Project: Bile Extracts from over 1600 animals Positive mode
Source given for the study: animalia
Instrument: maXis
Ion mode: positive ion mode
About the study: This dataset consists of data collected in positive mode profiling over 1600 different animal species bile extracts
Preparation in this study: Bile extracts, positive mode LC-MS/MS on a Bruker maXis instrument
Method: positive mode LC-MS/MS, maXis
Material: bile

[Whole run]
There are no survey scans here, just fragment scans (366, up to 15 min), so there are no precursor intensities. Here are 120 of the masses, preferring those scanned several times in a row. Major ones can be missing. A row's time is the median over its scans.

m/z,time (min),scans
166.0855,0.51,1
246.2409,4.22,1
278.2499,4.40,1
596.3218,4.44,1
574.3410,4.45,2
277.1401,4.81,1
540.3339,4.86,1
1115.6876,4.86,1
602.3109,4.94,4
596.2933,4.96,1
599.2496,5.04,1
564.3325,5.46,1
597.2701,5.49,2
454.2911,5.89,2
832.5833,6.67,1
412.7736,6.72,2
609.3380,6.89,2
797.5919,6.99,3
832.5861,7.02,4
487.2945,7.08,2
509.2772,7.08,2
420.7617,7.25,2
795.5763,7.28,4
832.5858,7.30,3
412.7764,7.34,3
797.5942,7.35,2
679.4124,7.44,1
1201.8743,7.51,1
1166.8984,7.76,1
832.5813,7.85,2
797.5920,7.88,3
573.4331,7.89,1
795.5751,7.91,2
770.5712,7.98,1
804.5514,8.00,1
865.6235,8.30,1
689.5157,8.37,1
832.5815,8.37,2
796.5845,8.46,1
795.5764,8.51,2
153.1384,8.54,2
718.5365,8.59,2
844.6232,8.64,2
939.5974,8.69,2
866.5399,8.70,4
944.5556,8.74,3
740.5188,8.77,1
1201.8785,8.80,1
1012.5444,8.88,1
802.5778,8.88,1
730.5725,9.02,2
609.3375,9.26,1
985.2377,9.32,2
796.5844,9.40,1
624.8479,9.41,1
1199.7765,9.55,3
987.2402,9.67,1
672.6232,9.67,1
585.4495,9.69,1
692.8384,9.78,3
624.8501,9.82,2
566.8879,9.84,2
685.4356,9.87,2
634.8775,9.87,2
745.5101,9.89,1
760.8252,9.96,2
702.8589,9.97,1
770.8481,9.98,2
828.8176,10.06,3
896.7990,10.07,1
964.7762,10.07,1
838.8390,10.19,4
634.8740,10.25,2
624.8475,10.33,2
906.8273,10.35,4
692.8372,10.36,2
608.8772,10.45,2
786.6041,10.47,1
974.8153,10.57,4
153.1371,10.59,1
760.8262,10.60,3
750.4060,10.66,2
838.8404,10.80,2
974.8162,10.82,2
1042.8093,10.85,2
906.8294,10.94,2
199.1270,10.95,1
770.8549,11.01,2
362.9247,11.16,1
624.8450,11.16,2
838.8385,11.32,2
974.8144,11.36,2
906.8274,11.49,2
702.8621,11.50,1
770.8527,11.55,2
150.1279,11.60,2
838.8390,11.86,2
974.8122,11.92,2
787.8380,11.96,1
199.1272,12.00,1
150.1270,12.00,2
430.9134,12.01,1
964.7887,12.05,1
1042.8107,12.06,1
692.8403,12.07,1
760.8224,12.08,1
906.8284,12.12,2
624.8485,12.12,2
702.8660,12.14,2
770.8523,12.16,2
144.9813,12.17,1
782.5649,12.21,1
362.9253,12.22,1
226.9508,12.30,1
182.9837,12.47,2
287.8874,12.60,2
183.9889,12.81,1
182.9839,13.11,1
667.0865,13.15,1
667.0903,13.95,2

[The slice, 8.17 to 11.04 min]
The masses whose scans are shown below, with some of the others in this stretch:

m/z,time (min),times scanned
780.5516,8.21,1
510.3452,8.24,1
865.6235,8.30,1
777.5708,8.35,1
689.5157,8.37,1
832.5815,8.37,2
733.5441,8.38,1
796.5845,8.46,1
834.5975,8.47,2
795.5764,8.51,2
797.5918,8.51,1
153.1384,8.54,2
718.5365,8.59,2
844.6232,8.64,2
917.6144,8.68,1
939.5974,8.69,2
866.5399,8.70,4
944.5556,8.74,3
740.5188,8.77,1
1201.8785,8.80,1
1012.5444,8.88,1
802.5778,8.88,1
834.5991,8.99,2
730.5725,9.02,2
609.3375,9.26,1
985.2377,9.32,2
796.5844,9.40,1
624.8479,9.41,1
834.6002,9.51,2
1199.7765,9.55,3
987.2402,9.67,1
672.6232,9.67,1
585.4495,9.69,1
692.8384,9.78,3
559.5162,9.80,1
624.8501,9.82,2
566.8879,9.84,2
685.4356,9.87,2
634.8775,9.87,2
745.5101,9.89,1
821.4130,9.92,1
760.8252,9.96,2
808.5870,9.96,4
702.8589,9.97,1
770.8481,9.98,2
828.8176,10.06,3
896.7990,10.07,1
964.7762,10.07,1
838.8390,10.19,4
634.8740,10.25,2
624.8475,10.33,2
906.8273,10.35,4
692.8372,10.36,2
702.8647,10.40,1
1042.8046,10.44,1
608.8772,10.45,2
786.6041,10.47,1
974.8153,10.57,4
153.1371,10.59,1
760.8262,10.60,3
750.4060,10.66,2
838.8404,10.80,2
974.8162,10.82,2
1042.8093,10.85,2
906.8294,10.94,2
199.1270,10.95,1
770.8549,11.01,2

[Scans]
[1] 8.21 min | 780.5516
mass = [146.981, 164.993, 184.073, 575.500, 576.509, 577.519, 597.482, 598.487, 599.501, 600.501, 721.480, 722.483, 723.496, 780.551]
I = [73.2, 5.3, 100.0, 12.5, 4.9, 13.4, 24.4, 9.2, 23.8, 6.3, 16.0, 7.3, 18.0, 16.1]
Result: Ion formula probably C42H80NNaO8P+. Estimated probability 0.62.
Fragment ions: 146.981 = C2H5NaO4P+ | 721.480 = C39H71NaO8P+ (loss of C3H9N) | 723.496 = C39H73NaO8P+ (loss of C3H7N) | 780.551 = precursor

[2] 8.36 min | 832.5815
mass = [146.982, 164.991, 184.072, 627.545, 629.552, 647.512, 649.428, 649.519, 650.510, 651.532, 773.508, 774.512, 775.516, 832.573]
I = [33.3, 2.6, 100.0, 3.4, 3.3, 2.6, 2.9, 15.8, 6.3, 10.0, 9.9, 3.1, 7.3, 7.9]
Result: Ion formula probably C46H84NNaO8P+. Estimated probability 0.61.
Fragment ions: 146.982 = C2H5NaO4P+ | 773.508 = C43H75NaO8P+ (loss of C3H9N) | 775.516 = C43H77NaO8P+ (loss of C3H7N) | 832.573 = precursor

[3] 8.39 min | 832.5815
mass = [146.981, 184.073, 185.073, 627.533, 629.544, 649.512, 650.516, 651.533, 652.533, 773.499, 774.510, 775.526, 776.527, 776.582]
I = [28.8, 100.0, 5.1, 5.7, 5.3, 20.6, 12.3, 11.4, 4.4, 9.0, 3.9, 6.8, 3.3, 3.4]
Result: Ion formula probably C46H84NNaO8P+. Estimated probability 0.61.
Fragment ions: 146.981 = C2H5NaO4P+ | 775.526 = C43H77NaO8P+ (loss of C3H7N)

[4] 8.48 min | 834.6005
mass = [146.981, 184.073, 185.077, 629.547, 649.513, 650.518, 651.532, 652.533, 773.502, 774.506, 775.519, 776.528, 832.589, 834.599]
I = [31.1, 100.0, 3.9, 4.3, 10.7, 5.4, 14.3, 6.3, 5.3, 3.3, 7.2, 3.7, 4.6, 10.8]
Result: Probably PC 40:6, C48H84NO8P, as [M+H]+. This scan alone may not settle the call. Estimated probability 0.90.
Fragment ions: 775.519 = C45H76O8P+ (loss of C3H9N) | 834.599 = precursor

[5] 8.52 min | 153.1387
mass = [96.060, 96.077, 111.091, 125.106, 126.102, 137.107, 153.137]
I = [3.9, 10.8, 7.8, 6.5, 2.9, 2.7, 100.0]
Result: Ion formula C9H17N2+; adduct and structure open.

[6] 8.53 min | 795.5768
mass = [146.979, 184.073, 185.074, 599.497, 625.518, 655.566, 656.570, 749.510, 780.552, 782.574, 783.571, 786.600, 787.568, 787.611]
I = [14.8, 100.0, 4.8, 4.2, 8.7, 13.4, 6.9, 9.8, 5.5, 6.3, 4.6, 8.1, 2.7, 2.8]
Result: Ion formula probably C45H81NO8P+.

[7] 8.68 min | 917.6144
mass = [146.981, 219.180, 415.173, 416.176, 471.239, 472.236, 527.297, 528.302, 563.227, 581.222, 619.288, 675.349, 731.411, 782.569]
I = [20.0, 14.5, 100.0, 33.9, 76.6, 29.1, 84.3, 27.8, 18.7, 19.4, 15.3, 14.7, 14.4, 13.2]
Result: [M+H]+ of C56H84O10; best candidate, uncertain: CC(C)(C)c1cc(CCC(=O)OCC(CO)(COC(=O)CCc2cc(C(C)(C)C)c(O)c(C(C)(C)C)c2)COC(=O)CCc2cc(C(C)(C)C)c(O)c(C(C)(C)C)c2)cc(C(C)(C)C)c1O. Estimated probability 0.66.
Fragment ions: 415.173 = C23H27O7+ | 471.239 = C27H35O7+ | 527.297 = C31H43O7+ | 563.227 = C32H35O9+ | 619.288 = C36H43O9+ | 675.349 = C40H51O9+ | 731.411 = C44H59O9+
Candidates for C56H84O10 [M+H]+, with the chance of each: 0.66 CC(C)(C)c1cc(CCC(=O)OCC(CO)(COC(=O)CCc2cc(C(C)(C)C)c(O)c(C(C)(C)C)c2)COC(=O)CCc2cc(C(C)(C)C)c(O)c(C(C)(C)C)c2)cc(C(C)(C)C)c1O | 0.34 other

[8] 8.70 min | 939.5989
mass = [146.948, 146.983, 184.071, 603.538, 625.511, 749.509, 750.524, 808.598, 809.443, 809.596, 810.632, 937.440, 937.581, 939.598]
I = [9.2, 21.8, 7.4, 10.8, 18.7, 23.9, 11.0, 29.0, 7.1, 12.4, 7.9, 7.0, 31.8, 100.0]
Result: Comes out with scan 7, and the two masses fit one molecule, C56H84O10, as [M+H]+ there and [M+Na]+ here. Going by this scan only: Ion formula probably C49H89NaO13P+. This scan alone may not settle the call. Estimated probability 0.72.
Fragment ions: 146.948 = C3O5P+ | 603.538 = C39H71O4+ | 939.598 = precursor

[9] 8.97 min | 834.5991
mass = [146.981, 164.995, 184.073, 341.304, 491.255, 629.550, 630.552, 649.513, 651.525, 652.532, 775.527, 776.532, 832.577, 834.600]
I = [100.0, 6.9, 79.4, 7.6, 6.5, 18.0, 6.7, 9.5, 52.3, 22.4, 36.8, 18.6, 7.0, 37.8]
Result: Ion formula C48H85NO8P+; adduct and structure open. This scan alone may not settle the call. Estimated probability 0.96.
Fragment ions: 164.995 = C4H6O5P+ | 341.304 = C21H41O3+ | 491.255 = C27H40O6P+ | 629.550 = C41H73O4+ | 775.527 = C45H76O8P+ (loss of C3H9N) | 834.600 = precursor

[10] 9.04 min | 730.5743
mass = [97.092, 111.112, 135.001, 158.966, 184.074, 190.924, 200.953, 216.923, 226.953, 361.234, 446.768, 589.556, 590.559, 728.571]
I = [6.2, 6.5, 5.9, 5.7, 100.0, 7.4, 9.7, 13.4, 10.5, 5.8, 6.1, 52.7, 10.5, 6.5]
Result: Ion formula probably C41H81NO7P+. This scan alone may not settle the call. Estimated probability 0.71.
Fragment ions: 361.234 = C22H33O4+ | 589.556 = C39H73O3+

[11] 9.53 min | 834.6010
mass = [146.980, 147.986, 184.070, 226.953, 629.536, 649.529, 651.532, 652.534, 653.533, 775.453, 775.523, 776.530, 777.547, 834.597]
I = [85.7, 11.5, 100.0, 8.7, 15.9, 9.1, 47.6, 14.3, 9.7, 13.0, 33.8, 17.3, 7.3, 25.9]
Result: Ion formula probably C48H85NO8P+. This scan alone may not settle the call.

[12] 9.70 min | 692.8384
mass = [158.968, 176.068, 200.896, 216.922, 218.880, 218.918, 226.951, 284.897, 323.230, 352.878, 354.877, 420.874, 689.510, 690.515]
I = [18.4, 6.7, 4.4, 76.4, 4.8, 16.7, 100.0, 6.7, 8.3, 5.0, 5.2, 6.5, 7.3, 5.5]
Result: Reads as inorganic or metal-containing ion. Estimated probability 0.80.

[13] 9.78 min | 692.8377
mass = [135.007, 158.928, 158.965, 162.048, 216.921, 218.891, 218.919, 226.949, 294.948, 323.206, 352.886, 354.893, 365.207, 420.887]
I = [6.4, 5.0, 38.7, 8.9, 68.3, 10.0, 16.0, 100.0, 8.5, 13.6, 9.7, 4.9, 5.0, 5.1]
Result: Reads as inorganic or metal-containing ion. Estimated probability 0.80.

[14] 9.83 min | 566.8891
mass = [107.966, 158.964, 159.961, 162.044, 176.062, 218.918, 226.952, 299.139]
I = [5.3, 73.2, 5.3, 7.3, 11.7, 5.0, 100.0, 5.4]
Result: Reads as salt cluster ion. Estimated probability 0.86.

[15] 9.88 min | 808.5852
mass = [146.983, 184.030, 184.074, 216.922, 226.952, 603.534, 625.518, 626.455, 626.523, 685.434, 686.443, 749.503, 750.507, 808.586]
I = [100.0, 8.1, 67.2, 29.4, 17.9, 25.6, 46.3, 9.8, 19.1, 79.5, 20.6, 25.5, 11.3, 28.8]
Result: Probably PC 38:5, C46H82NO8P, as [M+H]+. Estimated probability 0.76.
Fragment ions: 146.983 = C4H4O4P+ | 603.534 = C39H71O4+ | 626.455 = C35H65NO6P+ | 808.586 = precursor

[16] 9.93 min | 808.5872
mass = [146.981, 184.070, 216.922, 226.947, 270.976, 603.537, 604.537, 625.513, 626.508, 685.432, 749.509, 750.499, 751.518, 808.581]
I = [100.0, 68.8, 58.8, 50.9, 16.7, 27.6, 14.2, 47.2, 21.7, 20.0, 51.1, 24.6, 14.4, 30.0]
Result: Ion formula probably C46H83NO8P+.

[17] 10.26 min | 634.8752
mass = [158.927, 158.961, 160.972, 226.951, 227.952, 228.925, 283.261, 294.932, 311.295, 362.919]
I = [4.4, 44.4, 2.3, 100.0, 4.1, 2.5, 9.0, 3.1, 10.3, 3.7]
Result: Reads as salt cluster ion. Estimated probability 0.80.

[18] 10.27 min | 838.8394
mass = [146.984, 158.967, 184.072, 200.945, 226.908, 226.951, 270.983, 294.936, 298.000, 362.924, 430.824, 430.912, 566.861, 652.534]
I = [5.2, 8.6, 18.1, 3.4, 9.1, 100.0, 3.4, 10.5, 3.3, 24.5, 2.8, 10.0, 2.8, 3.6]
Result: Reads as salt cluster ion. Estimated probability 0.89.

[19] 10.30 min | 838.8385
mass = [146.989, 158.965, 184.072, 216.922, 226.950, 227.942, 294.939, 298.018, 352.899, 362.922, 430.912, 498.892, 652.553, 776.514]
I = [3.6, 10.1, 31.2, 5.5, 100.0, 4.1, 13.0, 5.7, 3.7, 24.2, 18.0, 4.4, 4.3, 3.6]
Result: Reads as salt cluster ion. Estimated probability 0.76.

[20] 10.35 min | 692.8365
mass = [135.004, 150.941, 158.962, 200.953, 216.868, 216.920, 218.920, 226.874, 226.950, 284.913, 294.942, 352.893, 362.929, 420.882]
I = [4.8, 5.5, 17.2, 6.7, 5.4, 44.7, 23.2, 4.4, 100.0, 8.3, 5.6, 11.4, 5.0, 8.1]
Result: Reads as inorganic or metal-containing ion. Estimated probability 0.80.

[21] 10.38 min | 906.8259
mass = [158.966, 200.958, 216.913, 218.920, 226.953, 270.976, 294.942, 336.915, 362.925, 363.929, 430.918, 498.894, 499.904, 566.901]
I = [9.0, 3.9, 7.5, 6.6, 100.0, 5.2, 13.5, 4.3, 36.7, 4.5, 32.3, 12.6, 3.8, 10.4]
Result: Reads as salt cluster ion. Estimated probability 0.90.

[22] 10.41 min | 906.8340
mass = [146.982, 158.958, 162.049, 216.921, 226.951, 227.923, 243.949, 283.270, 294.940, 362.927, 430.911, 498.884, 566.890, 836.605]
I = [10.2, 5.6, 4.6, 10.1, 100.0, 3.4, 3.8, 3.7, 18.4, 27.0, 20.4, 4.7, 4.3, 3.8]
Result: Probably not a sample metabolite as such: salt cluster ion, C13H9O22F6Na12+. This scan alone may not settle the call. Estimated probability 0.78.

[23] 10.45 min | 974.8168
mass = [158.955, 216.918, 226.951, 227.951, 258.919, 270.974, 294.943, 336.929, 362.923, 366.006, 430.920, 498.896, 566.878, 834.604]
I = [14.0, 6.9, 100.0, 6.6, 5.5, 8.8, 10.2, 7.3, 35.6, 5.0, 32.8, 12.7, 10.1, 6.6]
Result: Ion formula probably C63H108NO6+. This scan alone may not settle the call. Much of the strong signal is not assigned to this ion.

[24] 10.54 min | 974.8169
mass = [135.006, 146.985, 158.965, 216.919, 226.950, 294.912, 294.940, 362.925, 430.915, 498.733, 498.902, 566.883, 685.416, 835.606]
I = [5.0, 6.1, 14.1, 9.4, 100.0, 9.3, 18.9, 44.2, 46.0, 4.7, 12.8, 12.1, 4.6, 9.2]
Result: Reads as salt cluster ion. Estimated probability 0.65.

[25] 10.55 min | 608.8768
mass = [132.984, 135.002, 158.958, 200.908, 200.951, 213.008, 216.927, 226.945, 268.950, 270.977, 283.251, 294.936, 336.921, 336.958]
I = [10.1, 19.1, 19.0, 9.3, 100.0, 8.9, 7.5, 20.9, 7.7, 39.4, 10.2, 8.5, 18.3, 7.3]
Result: Reads as inorganic or metal-containing ion. Estimated probability 0.80.

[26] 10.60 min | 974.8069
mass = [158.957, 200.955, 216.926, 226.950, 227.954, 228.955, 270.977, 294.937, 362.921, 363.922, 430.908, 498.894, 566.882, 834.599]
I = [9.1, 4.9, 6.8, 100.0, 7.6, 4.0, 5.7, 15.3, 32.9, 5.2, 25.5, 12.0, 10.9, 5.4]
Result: Ion formula probably C63H108NO6+. This scan alone may not settle the call. Much of the strong signal is not assigned to this ion.

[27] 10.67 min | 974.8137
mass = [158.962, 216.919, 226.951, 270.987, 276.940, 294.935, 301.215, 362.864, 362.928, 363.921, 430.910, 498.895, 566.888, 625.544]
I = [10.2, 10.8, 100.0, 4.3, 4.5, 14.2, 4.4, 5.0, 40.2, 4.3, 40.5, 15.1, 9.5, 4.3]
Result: Reads as salt cluster ion. Estimated probability 0.65.

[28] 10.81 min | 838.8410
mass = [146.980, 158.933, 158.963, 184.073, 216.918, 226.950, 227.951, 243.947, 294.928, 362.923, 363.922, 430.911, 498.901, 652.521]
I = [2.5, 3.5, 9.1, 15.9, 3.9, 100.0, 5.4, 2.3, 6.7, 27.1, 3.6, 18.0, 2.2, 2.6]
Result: Reads as salt cluster ion. Estimated probability 0.89.

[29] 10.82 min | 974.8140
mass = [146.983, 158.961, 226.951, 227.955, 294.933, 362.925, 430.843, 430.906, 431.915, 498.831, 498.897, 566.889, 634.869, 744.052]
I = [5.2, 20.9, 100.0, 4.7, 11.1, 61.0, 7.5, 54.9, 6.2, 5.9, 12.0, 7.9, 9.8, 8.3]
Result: Reads as salt cluster ion. Estimated probability 0.65.

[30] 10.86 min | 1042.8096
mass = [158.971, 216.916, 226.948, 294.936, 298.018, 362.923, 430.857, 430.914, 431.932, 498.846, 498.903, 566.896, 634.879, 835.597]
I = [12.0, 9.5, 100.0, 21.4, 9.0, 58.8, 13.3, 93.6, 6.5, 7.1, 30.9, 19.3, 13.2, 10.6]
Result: Probably not a sample metabolite as such: salt cluster ion, C15H13O28F3Na15+. Estimated probability 0.95.

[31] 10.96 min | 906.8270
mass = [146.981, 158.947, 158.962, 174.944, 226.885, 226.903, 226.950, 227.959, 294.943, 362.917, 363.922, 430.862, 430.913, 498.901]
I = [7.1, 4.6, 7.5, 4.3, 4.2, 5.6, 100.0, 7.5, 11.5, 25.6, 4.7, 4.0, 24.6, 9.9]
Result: Reads as salt cluster ion. This scan alone may not settle the call. Estimated probability 0.79.

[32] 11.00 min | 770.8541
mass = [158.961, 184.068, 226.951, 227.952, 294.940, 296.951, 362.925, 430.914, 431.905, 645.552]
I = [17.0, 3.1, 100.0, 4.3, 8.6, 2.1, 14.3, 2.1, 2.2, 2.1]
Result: Reads as salt cluster ion. Estimated probability 0.90.

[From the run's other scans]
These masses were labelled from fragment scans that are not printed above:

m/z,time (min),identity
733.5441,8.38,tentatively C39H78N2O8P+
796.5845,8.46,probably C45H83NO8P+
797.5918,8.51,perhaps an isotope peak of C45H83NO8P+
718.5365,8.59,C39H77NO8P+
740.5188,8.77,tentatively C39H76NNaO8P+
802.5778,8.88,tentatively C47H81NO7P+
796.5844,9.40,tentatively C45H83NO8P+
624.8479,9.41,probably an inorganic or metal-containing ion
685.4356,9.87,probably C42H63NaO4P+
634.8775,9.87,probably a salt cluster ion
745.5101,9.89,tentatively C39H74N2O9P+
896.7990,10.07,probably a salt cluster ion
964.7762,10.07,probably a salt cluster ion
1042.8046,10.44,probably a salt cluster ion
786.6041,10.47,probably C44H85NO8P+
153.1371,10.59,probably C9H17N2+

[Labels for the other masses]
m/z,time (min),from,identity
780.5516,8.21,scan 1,tentatively C42H80NNaO8P+
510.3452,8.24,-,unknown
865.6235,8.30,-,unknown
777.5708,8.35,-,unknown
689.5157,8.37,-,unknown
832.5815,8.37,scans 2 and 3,tentatively C46H84NNaO8P+
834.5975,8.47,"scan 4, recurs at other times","likely PC 40:6, C48H84NO8P [M+H]+ (perhaps background, or a peak's tail)"
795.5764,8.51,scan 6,perhaps an isotope peak of C45H81NO8P+
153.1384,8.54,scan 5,probably C9H17N2+
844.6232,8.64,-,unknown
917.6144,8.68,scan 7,"tentatively CC(C)(C)c1cc(CCC(=O)OCC(CO)(COC(=O)CCc2cc(C(C)(C)C)c(O)c(C(C)(C)C)c2)COC(=O)CCc2cc(C(C)(C)C)c(O)c(C(C)(C)C)c2)cc(C(C)(C)C)c1O, C56H84O10 [M+H]+, usually a lab contaminant"
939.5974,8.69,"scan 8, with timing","tentatively C49H89NaO13P+, though it may just be [M+Na]+ of the molecule that gives 917.6144 (C56H84O10), usually a lab contaminant"
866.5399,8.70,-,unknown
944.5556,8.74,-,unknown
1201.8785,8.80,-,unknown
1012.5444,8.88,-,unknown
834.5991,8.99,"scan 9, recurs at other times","probably C48H85NO8P+ (perhaps background, or a peak's tail)"
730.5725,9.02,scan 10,tentatively C41H81NO7P+
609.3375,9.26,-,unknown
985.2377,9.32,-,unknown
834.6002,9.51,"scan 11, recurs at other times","tentatively C48H85NO8P+ (perhaps background, or a peak's tail)"
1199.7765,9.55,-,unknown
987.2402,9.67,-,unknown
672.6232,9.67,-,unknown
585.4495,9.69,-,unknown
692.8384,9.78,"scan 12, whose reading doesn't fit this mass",unknown
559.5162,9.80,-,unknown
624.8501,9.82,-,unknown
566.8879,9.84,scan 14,probably a salt cluster ion
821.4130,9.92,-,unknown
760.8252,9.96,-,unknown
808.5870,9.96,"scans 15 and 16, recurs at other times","likely PC 38:5, C46H82NO8P [M+H]+ (perhaps background, or a peak's tail)"
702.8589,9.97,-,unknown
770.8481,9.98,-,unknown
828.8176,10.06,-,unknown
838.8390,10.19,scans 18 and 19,probably a salt cluster ion
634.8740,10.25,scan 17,probably a salt cluster ion
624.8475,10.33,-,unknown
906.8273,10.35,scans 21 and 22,probably a salt cluster ion
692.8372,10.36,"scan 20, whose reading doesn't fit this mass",unknown
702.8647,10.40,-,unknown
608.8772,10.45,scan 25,probably an inorganic or metal-containing ion
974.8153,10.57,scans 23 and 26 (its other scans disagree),tentatively C63H108NO6+ (the spectrum may be mixed)
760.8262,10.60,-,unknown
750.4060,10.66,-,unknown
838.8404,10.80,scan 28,probably a salt cluster ion
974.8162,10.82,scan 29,probably a salt cluster ion
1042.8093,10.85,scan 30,probably a salt cluster ion
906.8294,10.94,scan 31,probably a salt cluster ion
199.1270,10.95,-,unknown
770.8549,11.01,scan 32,probably a salt cluster ion